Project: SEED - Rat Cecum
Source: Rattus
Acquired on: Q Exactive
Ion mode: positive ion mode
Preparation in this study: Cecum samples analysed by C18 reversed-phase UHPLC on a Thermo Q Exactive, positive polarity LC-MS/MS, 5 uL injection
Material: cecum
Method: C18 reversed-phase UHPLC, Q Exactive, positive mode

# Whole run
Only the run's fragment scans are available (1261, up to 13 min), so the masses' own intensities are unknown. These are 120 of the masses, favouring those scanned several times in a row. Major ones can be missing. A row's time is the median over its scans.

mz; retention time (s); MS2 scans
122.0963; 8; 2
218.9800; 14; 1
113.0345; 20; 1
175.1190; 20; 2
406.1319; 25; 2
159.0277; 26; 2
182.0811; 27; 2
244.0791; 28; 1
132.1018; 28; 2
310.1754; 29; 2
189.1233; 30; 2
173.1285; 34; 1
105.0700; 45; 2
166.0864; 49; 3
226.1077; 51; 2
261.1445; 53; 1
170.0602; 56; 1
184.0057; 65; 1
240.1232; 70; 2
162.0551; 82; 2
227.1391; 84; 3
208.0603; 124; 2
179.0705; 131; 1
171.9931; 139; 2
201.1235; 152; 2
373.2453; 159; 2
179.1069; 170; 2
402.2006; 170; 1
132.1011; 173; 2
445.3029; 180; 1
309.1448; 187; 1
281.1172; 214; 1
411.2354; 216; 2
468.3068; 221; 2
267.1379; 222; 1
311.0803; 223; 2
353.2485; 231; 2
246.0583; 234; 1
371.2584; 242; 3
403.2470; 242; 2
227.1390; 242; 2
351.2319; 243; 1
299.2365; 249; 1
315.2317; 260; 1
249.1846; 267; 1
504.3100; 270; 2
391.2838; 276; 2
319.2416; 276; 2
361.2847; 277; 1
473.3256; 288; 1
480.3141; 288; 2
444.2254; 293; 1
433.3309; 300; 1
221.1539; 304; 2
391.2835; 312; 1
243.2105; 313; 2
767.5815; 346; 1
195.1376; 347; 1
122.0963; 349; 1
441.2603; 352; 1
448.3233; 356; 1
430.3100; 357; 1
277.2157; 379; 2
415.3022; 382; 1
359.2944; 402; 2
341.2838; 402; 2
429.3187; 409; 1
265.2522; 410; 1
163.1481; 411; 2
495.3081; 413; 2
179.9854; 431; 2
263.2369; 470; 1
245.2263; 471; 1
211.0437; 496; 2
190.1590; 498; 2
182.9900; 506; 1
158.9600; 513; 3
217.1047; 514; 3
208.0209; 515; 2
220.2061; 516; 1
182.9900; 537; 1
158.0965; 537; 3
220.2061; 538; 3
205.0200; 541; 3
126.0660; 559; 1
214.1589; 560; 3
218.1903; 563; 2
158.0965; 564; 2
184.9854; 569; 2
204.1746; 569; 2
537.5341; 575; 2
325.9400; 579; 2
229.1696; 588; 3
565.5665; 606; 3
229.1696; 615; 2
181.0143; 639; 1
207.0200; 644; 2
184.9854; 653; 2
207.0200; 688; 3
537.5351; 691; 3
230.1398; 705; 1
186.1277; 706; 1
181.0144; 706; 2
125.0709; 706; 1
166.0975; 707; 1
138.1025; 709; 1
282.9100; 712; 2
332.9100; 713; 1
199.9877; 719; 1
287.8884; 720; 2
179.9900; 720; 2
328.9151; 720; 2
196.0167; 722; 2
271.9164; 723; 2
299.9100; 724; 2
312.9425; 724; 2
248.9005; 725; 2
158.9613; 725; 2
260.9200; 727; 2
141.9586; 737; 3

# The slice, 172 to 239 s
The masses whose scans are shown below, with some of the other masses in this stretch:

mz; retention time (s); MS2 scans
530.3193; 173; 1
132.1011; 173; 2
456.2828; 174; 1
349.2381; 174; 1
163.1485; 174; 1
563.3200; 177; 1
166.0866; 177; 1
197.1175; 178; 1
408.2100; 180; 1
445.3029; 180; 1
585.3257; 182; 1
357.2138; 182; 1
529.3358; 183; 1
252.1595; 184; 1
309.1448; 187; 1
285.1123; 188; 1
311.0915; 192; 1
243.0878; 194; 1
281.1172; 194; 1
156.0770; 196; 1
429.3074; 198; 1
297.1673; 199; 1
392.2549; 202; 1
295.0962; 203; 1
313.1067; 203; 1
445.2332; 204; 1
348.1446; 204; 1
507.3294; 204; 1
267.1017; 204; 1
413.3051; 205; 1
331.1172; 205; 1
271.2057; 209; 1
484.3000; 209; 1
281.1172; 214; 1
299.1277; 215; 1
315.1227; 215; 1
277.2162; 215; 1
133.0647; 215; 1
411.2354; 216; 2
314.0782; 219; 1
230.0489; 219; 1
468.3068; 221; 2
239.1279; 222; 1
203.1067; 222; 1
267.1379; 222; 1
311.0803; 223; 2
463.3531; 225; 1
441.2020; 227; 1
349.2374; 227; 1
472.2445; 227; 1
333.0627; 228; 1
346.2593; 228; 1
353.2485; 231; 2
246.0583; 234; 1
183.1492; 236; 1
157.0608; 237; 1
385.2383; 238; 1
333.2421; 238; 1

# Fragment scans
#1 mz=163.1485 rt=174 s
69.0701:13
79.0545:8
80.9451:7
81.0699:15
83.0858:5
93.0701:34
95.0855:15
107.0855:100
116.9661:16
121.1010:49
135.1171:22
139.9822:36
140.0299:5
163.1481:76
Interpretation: Composition C12H19+; not identified further. (p = 0.96).
Peaks: 69.0701 C5H9+ (loss of C7H10) | 79.0545 C6H7+ (loss of C6H12) | 81.0699 C6H9+ (loss of C6H10) | 83.0858 C6H11+ (loss of C6H8) | 93.0701 C7H9+ (loss of C5H10) | 95.0855 C7H11+ (loss of C5H8) | 107.0855 C8H11+ (loss of C4H8) | 121.1010 C9H13+ (loss of C3H6) | 135.1171 C10H15+ (loss of C2H4) | 163.1481 precursor

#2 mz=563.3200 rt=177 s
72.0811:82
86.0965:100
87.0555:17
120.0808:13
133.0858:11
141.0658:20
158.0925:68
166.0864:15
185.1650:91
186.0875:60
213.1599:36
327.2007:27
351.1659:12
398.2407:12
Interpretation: C27H43N6O7+; most likely C27H42N6O7 as [M+H]+. No structure assigned. (p = 0.92).
Peaks: 72.0811 C4H10N+ | 86.0965 C5H12N+ | 87.0555 C3H7N2O+ | 120.0808 C8H10N+ | 141.0658 C6H9N2O2+ | 158.0925 C6H12N3O2+ | 166.0864 C9H12NO2+ | 185.1650 C10H21N2O+ | 186.0875 C7H12N3O3+ | 213.1599 C11H21N2O2+ | 351.1659 C16H23N4O5+ | 398.2407 C18H32N5O5+

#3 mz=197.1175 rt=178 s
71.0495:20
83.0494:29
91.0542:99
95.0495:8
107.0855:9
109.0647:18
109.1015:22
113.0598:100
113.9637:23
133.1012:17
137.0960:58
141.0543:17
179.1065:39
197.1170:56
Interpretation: Composition C11H17O3+; not identified further. (p = 0.99).
Peaks: 71.0495 C4H7O+ | 83.0494 C5H7O+ | 91.0542 C7H7+ | 95.0495 C6H7O+ | 107.0855 C8H11+ (loss of C3H6O3) | 109.0647 C7H9O+ (loss of C4H8O2) | 109.1015 C8H13+ (loss of C3H4O3) | 113.0598 C6H9O2+ (loss of C5H8O) | 133.1012 C10H13+ (loss of CH2O2 + H2O) | 137.0960 C9H13O+ (loss of C2H4O2) | 141.0543 C7H9O3+ (loss of C4H8) | 179.1065 C11H15O2+ (loss of H2O) | 197.1170 precursor

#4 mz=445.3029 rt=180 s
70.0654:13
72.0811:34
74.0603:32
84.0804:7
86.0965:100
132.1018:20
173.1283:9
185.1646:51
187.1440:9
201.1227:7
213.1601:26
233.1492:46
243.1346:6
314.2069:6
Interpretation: C21H41N4O6+; most likely C21H40N4O6 as [M+H]+. No structure assigned. (p = 0.99).
Peaks: 70.0654 C4H8N+ | 72.0811 C4H10N+ | 74.0603 C3H8NO+ | 84.0804 C5H10N+ | 86.0965 C5H12N+ | 132.1018 C6H14NO2+ | 173.1283 C8H17N2O2+ | 185.1646 C10H21N2O+ | 187.1440 C9H19N2O2+ | 201.1227 C9H17N2O3+ | 213.1601 C11H21N2O2+ | 233.1492 C10H21N2O4+ | 243.1346 C11H19N2O4+ | 314.2069 C15H28N3O4+

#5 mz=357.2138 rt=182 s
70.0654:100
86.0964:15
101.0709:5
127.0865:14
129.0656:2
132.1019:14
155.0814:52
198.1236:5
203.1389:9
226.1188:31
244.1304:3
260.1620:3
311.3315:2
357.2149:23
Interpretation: C16H29N4O5+; most likely C16H28N4O5 as [M+H]+. No structure assigned. (p = 0.99). Likely class: Polypeptides.
Peaks: 70.0654 C4H8N+ | 86.0964 C5H12N+ | 101.0709 C4H9N2O+ | 127.0865 C6H11N2O+ | 132.1019 C6H14NO2+ | 155.0814 C7H11N2O2+ | 198.1236 C9H16N3O2+ | 203.1389 C9H19N2O3+ | 226.1188 C10H16N3O3+ | 357.2149 precursor
Candidates for C16H28N4O5 [M+H]+, with the chance of each: 0.12 CC(C)CC(NC(=O)C(C)NC(=O)CNC(=O)C1CCCN1)C(=O)O (in silico) | 0.06 CCC(C)C(NC(=O)C(C)NC(=O)CNC(=O)C1CCCN1)C(=O)O (in silico) | 0.82 not listed

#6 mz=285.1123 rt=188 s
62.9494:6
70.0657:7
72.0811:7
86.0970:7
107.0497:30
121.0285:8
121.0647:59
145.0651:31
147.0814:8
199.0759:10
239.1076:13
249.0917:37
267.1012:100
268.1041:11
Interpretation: C17H17O4+; most likely C17H16O4 as [M+H]+. No structure assigned. (p = 0.94).
Peaks: 107.0497 C7H7O+ | 121.0285 C7H5O2+ | 121.0647 C8H9O+ | 145.0651 C10H9O+ | 147.0814 C10H11O+ | 199.0759 C13H11O2+ (loss of C4H6O2) | 239.1076 C16H15O2+ (loss of CH2O2) | 249.0917 C17H13O2+ (loss of 2 H2O) | 267.1012 C17H15O3+ (loss of H2O)

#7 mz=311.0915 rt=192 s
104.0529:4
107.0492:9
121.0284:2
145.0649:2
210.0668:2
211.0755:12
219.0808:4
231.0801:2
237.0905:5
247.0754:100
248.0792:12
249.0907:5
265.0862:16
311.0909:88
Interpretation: C18H15O5+; most likely C18H14O5 as [M+H]+. No structure assigned. (p = 0.97).
Peaks: 107.0492 C7H7O+ | 211.0755 C14H11O2+ | 237.0905 C16H13O2+ (loss of C2H2O3) | 247.0754 C17H11O2+ (loss of CH2O2 + H2O) | 249.0907 C17H13O2+ (loss of CH2O3) | 265.0862 C17H13O3+ (loss of CH2O2) | 311.0909 precursor

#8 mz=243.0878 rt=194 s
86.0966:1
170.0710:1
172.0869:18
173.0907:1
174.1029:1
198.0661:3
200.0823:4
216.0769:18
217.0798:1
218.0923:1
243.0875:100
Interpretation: lumichrome, C12H10N4O2, [M+H]+, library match (level 2). SMILES Cc1cc2nc3nc(O)nc(O)c3nc2cc1C. Belongs to Organoheterocyclic compounds > Pteridines and derivatives.
Peaks: 170.0710 C10H8N3+ (loss of C2H3NO2) | 172.0869 C10H10N3+ (loss of C2HNO2) | 198.0661 C11H8N3O+ (loss of CH3NO) | 200.0823 C11H10N3O+ (loss of HNCO) | 216.0769 C11H10N3O2+ (loss of HCN) | 243.0875 precursor

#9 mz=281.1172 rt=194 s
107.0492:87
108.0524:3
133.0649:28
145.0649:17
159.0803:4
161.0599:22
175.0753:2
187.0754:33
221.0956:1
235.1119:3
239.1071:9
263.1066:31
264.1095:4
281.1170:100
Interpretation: Composition C18H17O3+; not identified further. (p = 1.00).
Peaks: 107.0492 C7H7O+ | 133.0649 C9H9O+ | 145.0649 C10H9O+ | 159.0803 C11H11O+ | 161.0599 C10H9O2+ | 187.0754 C12H11O2+ (loss of C6H6O) | 239.1071 C16H15O2+ (loss of C2H2O) | 263.1066 C18H15O2+ (loss of H2O) | 281.1170 precursor

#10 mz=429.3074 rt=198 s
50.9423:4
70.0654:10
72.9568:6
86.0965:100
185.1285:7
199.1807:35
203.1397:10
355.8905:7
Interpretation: C21H41N4O5+; most likely C21H40N4O5 as [M+H]+. No structure assigned. (p = 0.96).
Peaks: 70.0654 C4H8N+ | 86.0965 C5H12N+ | 185.1285 C9H17N2O2+ | 199.1807 C11H23N2O+ | 203.1397 C9H19N2O3+

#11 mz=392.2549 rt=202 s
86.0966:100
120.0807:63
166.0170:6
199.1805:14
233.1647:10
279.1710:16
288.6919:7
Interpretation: [M+H]+ of C21H33N3O4; a weak lead is Leu-Leu-Phe, CC(C)CC(N)C(=O)NC(CC(C)C)C(=O)NC(Cc1ccccc1)C(=O)O or something close to it. (p = 0.52). Likely class: Polypeptides.
Peaks: 86.0966 C5H12N+ | 120.0807 C8H10N+ | 199.1805 C11H23N2O+ | 233.1647 C14H21N2O+ | 279.1710 C15H23N2O3+
Candidates for C21H33N3O4 [M+H]+, with the chance of each: 0.21 Leu-Leu-Phe, CC(C)CC(N)C(=O)NC(CC(C)C)C(=O)NC(Cc1ccccc1)C(=O)O | 0.05 Ile-Leu-Phe, CCC(C)C(N)C(=O)NC(CC(C)C)C(=O)NC(Cc1ccccc1)C(=O)O | 0.05 Leu-Ile-Phe, CCC(C)C(NC(=O)C(N)CC(C)C)C(=O)NC(Cc1ccccc1)C(=O)O | 0.04 Ile-Ile-Phe, CCC(C)C(N)C(=O)NC(C(=O)NC(Cc1ccccc1)C(=O)O)C(C)CC | 0.65 not listed

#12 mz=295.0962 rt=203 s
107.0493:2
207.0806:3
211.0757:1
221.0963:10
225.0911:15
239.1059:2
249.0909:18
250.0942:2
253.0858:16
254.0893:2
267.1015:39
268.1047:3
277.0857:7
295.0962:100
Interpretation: Composition C18H15O4+; not identified further. (p = 1.00).
Peaks: 107.0493 C7H7O+ | 207.0806 C15H11O+ (loss of C3H4O3) | 221.0963 C16H13O+ (loss of C2H2O3) | 225.0911 C15H13O2+ (loss of C3H2O2) | 239.1059 C16H15O2+ (loss of C2O2) | 249.0909 C17H13O2+ (loss of CH2O2) | 253.0858 C16H13O3+ (loss of C2H2O) | 267.1015 C17H15O3+ (loss of CO) | 277.0857 C18H13O3+ (loss of H2O) | 295.0962 precursor

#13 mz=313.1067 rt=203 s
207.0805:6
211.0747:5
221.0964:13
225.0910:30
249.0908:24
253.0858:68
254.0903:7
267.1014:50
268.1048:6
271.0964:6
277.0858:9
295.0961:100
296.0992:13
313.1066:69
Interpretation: C18H17O5+; most likely C18H16O5 as [M+H]+. No structure assigned. (p = 0.90).
Peaks: 207.0805 C15H11O+ | 211.0747 C14H11O2+ | 221.0964 C16H13O+ (loss of C2H4O4) | 225.0910 C15H13O2+ (loss of C3H4O3) | 249.0908 C17H13O2+ (loss of CH2O2 + H2O) | 253.0858 C16H13O3+ (loss of C2H4O2) | 267.1014 C17H15O3+ (loss of CH2O2) | 271.0964 C16H15O4+ (loss of C2H2O) | 277.0858 C18H13O3+ (loss of 2 H2O) | 295.0961 C18H15O4+ (loss of H2O) | 313.1066 precursor

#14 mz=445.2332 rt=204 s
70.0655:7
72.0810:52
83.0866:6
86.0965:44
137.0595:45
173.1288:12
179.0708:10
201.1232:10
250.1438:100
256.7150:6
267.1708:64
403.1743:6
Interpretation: [M+H]+ of C24H32N2O6; best candidate, uncertain: JBIR-94, COc1cc(CCC(=O)NCCCCNC(=O)CCc2ccc(O)c(OC)c2)ccc1O. (p = 0.67). Likely class: Phenols.
Peaks: 70.0655 C4H8N+ | 72.0810 C4H10N+ | 86.0965 C5H12N+ | 137.0595 C8H9O2+ | 173.1288 C8H17N2O2+ | 179.0708 C10H11O3+ | 201.1232 C9H17N2O3+ | 250.1438 C14H20NO3+ | 267.1708 C14H23N2O3+
Candidates for C24H32N2O6 [M+H]+, with the chance of each: 0.67 JBIR-94, COc1cc(CCC(=O)NCCCCNC(=O)CCc2ccc(O)c(OC)c2)ccc1O | 0.33 not listed

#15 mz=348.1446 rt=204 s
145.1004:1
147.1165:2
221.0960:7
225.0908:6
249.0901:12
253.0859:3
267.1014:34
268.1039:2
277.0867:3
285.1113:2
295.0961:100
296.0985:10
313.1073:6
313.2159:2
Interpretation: C18H22NO6+; most likely C18H18O6 as [M+NH4]+. No structure assigned. (p = 0.97).
Peaks: 221.0960 C16H13O+ | 225.0908 C15H13O2+ | 249.0901 C17H13O2+ | 267.1014 C17H15O3+ | 295.0961 C18H15O4+ (loss of 2 H2O + NH3) | 313.1073 C18H17O5+ (loss of H2O + NH3)
Candidates for C18H18O6 [M+NH4]+, with the chance of each: 0.09 O=C(O)CCc1ccc(O)c(-c2cc(CCC(=O)O)ccc2O)c1 | 0.04 2,2-bis(3-hydroxyphenyl)hexanedioic acid, O=C(O)CCCC(C(=O)O)(c1cccc(O)c1)c1cccc(O)c1 | 0.03 O=C(O)CCc1cccc(O)c1-c1c(O)cccc1CCC(=O)O (in silico) | 0.84 not listed

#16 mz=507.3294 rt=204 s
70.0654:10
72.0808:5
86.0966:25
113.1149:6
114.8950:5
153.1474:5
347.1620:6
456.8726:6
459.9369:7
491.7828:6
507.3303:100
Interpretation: By mass alone: 86.0966 C5H12N+, 72.0808 C4H10N+, 70.0654 C4H8N+. Often a marker: 86.0966 (leucine or isoleucine immonium), 70.0654 (proline immonium); isomers are possible.

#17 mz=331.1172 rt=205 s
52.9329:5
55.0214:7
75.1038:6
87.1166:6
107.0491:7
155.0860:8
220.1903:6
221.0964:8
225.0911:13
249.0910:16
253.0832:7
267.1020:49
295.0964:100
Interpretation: Elutes with scan 15, and the two masses fit one molecule, C18H18O6, as [M+NH4]+ there and [M+H]+ here. The ion is then C18H19O6+.
Peaks: 107.0491 C7H7O+ | 155.0860 C12H11+ | 221.0964 C16H13O+ | 225.0911 C15H13O2+ | 249.0910 C17H13O2+ | 267.1020 C17H15O3+ (loss of CH2O2 + H2O) | 295.0964 C18H15O4+ (loss of 2 H2O)
Candidates for C18H18O6 [M+H]+, with the chance of each: 0.26 O=C(O)CCc1ccc(O)c(-c2cc(CCC(=O)O)ccc2O)c1 | 0.08 O=C(O)CCc1ccc(Oc2cc(CCC(=O)O)ccc2O)cc1 | 0.66 not listed

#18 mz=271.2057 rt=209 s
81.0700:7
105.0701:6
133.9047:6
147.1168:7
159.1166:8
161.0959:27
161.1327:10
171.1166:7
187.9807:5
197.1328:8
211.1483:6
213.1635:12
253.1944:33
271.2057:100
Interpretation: Composition C19H27O+; not identified further. (p = 1.00).
Peaks: 81.0700 C6H9+ | 105.0701 C8H9+ | 147.1168 C11H15+ | 159.1166 C12H15+ | 161.0959 C11H13O+ | 161.1327 C12H17+ | 171.1166 C13H15+ | 197.1328 C15H17+ (loss of C4H10O) | 211.1483 C16H19+ (loss of C3H8O) | 213.1635 C16H21+ (loss of C3H6O) | 253.1944 C19H25+ (loss of H2O) | 271.2057 precursor

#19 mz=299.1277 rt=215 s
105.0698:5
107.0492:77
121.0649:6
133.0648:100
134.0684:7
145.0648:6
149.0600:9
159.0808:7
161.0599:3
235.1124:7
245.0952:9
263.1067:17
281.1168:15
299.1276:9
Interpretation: [M+H]+ of Enterolactone (C18H18O4); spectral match. O=C1OCC(Cc2cccc(O)c2)C1Cc1cccc(O)c1. Compound class: Lignans, neolignans and related compounds > Furanoid lignans.
Peaks: 105.0698 C8H9+ | 107.0492 C7H7O+ (piece *Cc1cccc(O)c1) | 121.0649 C8H9O+ | 133.0648 C9H9O+ | 145.0648 C10H9O+ | 149.0600 C9H9O2+ | 159.0808 C11H11O+ | 161.0599 C10H9O2+ | 235.1124 C17H15O+ (loss of CH2O2 + H2O) | 245.0952 C18H13O+ (loss of 3 H2O) | 263.1067 C18H15O2+ (loss of 2 H2O) | 281.1168 C18H17O3+ (loss of H2O) | 299.1276 precursor

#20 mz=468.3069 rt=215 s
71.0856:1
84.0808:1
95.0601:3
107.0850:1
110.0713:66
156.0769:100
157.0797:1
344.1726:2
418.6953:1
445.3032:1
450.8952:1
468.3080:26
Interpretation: Composition C24H42N3O6+; not identified further. (p = 1.00). Likely class: Carboxylic acids and derivatives.
Peaks: 110.0713 C5H8N3+ | 156.0769 C6H10N3O2+ | 468.3080 precursor

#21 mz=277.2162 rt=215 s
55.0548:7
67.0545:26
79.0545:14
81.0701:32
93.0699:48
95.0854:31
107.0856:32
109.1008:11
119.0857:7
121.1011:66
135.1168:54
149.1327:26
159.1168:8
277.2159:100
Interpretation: Composition C18H29O2+; not identified further. (p = 1.00). Likely class: Fatty Acyls.
Peaks: 55.0548 C4H7+ | 67.0545 C5H7+ | 79.0545 C6H7+ | 81.0701 C6H9+ | 93.0699 C7H9+ | 95.0854 C7H11+ | 107.0856 C8H11+ | 109.1008 C8H13+ | 119.0857 C9H11+ | 121.1011 C9H13+ | 135.1168 C10H15+ | 149.1327 C11H17+ | 159.1168 C12H15+ | 277.2159 precursor

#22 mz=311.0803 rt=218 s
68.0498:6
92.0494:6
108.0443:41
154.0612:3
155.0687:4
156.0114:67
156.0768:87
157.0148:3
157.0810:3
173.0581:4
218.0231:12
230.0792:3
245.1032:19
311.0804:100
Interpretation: Level 2: Sulfadimethoxine | C12H14N4O4S | [M+H]+ | COc1cc(NS(=O)(=O)c2ccc(N)cc2)nc(OC)n1 Could also be Sulfadoxine (COc1ncnc(NS(=O)(=O)c2ccc(N)cc2)c1OC). Class: Benzenoids / Benzene and substituted derivatives.
Peaks: 92.0494 C6H6N+ | 108.0443 C6H6NO+ | 154.0612 C6H8N3O2+ | 156.0114 C6H6NO2S+ | 156.0768 C6H10N3O2+ | 218.0231 C6H8N3O4S+ (loss of C6H7N) | 245.1032 C12H13N4O2+ (loss of H2O2S) | 311.0804 precursor

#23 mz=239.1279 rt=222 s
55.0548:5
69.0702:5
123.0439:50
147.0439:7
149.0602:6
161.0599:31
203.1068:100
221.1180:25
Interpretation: C13H19O4+; most likely C13H18O4 as [M+H]+. No structure assigned. (p = 0.94).
Peaks: 55.0548 C4H7+ | 69.0702 C5H9+ | 123.0439 C7H7O2+ | 149.0602 C9H9O2+ (loss of C4H10O2) | 161.0599 C10H9O2+ | 203.1068 C13H15O2+ (loss of 2 H2O) | 221.1180 C13H17O3+ (loss of H2O)
Candidates for C13H18O4 [M+H]+, with the chance of each: 0.19 7-(3,5-dihydroxyphenyl)heptanoic acid, O=C(O)CCCCCCc1cc(O)cc(O)c1 (in silico) | 0.81 not listed

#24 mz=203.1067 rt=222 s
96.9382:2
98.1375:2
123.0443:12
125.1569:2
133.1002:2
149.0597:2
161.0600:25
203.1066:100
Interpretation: Elutes with scan 23, and the two masses fit one molecule, C13H18O4, as [M+H]+ there and [M+H-2H2O]+ here. So this ion is probably C13H15O2+.
Peaks: 123.0443 C7H7O2+ (loss of C6H8) | 149.0597 C9H9O2+ (loss of C4H6) | 161.0600 C10H9O2+ (loss of C3H6) | 203.1066 precursor

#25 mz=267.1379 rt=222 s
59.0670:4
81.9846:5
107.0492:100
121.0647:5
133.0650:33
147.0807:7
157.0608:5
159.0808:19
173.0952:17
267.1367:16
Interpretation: Composition C18H19O2+; not identified further. (p = 1.00).
Peaks: 107.0492 C7H7O+ | 121.0647 C8H9O+ | 133.0650 C9H9O+ | 147.0807 C10H11O+ | 159.0808 C11H11O+ | 173.0952 C12H13O+ (loss of C6H6O) | 267.1367 precursor

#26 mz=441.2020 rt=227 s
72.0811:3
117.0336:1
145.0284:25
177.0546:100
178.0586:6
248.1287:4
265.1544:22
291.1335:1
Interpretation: C24H28N2O6, seen as [M+H]+. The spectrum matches Diferuloyl putrescine, COc1cc(C=CC(=O)NCCCCNC(=O)C=Cc2ccc(O)c(OC)c2)ccc1O (MSI level 2). (Benzenoids > Phenols).
Peaks: 117.0336 C8H5O+ | 145.0284 C9H5O2+ | 177.0546 C10H9O3+ feruloyl acylium | 248.1287 C14H18NO3+ (piece *CCCCNC(=O)C=Cc1ccc(O)c(OC)c1) | 265.1544 C14H21N2O3+ (piece *NCCCCNC(=O)C=Cc1ccc(O)c(OC)c1) | 291.1335 C15H19N2O4+ (piece *C(=O)NCCCCNC(=O)C=Cc1ccc(O)c(OC)c1)

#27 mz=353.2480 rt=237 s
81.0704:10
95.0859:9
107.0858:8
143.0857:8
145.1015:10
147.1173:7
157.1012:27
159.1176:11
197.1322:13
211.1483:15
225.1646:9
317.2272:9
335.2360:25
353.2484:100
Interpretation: Composition C24H33O2+; not identified further. (p = 0.99). Likely class: Steroids and steroid derivatives.
Peaks: 81.0704 C6H9+ | 95.0859 C7H11+ | 107.0858 C8H11+ | 143.0857 C11H11+ | 145.1015 C11H13+ | 147.1173 C11H15+ | 157.1012 C12H13+ | 159.1176 C12H15+ | 197.1322 C15H17+ | 211.1483 C16H19+ | 225.1646 C17H21+ | 317.2272 C24H29+ (loss of 2 H2O) | 335.2360 C24H31O+ (loss of H2O) | 353.2484 precursor

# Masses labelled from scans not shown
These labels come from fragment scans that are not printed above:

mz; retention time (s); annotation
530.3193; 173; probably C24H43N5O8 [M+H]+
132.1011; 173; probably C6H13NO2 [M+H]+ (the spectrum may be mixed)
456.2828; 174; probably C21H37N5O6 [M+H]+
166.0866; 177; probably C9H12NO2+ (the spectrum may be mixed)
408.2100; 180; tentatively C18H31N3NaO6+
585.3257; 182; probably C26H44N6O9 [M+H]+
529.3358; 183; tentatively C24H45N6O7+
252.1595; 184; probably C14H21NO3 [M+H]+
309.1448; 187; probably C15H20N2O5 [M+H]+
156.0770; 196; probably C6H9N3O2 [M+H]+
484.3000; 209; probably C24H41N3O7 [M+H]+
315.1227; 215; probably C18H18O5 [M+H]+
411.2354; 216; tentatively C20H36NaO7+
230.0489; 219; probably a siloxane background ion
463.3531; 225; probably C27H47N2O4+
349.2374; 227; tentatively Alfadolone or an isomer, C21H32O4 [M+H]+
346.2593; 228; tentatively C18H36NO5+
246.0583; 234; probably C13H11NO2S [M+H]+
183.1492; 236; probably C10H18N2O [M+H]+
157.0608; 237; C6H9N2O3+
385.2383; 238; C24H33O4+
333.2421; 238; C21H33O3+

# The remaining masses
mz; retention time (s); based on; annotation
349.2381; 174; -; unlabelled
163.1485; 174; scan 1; C12H19+
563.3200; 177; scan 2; probably C27H42N6O7 [M+H]+
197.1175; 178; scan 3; C11H17O3+
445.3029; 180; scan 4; probably C21H40N4O6 [M+H]+
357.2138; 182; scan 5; probably C16H28N4O5 [M+H]+
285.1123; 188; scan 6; probably C17H16O4 [M+H]+
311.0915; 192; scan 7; probably C18H14O5 [M+H]+
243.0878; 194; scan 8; putatively lumichrome, C12H10N4O2 [M+H]+
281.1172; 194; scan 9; C18H17O3+
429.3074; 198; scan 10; probably C21H40N4O5 [M+H]+
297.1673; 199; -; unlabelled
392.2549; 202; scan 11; tentatively Leu-Leu-Phe or an isomer, C21H33N3O4 [M+H]+
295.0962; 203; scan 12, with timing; probably [M+H-2H2O]+ of the molecule that gives 331.1172 (C18H18O6)
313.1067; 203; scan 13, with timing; probably [M+H-H2O]+ of the molecule that gives 331.1172 (C18H18O6)
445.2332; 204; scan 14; tentatively JBIR-94, C24H32N2O6 [M+H]+
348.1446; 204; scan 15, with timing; probably [M+NH4]+ of the molecule that gives 331.1172 (C18H18O6)
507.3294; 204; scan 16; unlabelled
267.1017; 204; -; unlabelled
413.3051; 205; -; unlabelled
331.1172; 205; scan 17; probably C18H18O6 [M+H]+
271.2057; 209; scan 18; C19H27O+
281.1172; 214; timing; probably [M+H-H2O]+ of the molecule that gives 299.1277 (putatively Enterolactone)
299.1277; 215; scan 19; putatively Enterolactone, C18H18O4 [M+H]+
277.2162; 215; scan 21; C18H29O2+
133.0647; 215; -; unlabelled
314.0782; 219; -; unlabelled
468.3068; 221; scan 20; C24H42N3O6+
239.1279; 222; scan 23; probably C13H18O4 [M+H]+
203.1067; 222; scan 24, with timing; probably [M+H-2H2O]+ of the molecule that gives 239.1279 (C13H18O4)
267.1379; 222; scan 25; C18H19O2+
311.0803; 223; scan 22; putatively Sulfadimethoxine or an isomer, C12H14N4O4S [M+H]+, often an added standard
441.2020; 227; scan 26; putatively Diferuloyl putrescine, C24H28N2O6 [M+H]+
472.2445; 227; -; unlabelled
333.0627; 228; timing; probably [M+Na]+ of the molecule that gives 311.0803 (putatively Sulfadimethoxine or an isomer), often an added standard
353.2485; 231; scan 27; C24H33O2+

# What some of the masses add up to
- At 205 s, 4 masses probably come from one molecule, C18H18O6: 331.1172 [M+H]+, 348.1446 [M+NH4]+, 313.1067 [M+H-H2O]+ and 295.0962 [M+H-2H2O]+.
- At 215 s, 2 masses probably come from one molecule, putatively Enterolactone (C18H18O4): 299.1277 [M+H]+ and 281.1172 [M+H-H2O]+.
- At 222 s, 2 masses probably come from one molecule, C13H18O4: 239.1279 [M+H]+ and 203.1067 [M+H-2H2O]+.
- At 223 s, 2 masses probably come from one molecule, putatively Sulfadimethoxine or an isomer (C12H14N4O4S), often an added standard: 311.0803 [M+H]+ and 333.0627 [M+Na]+.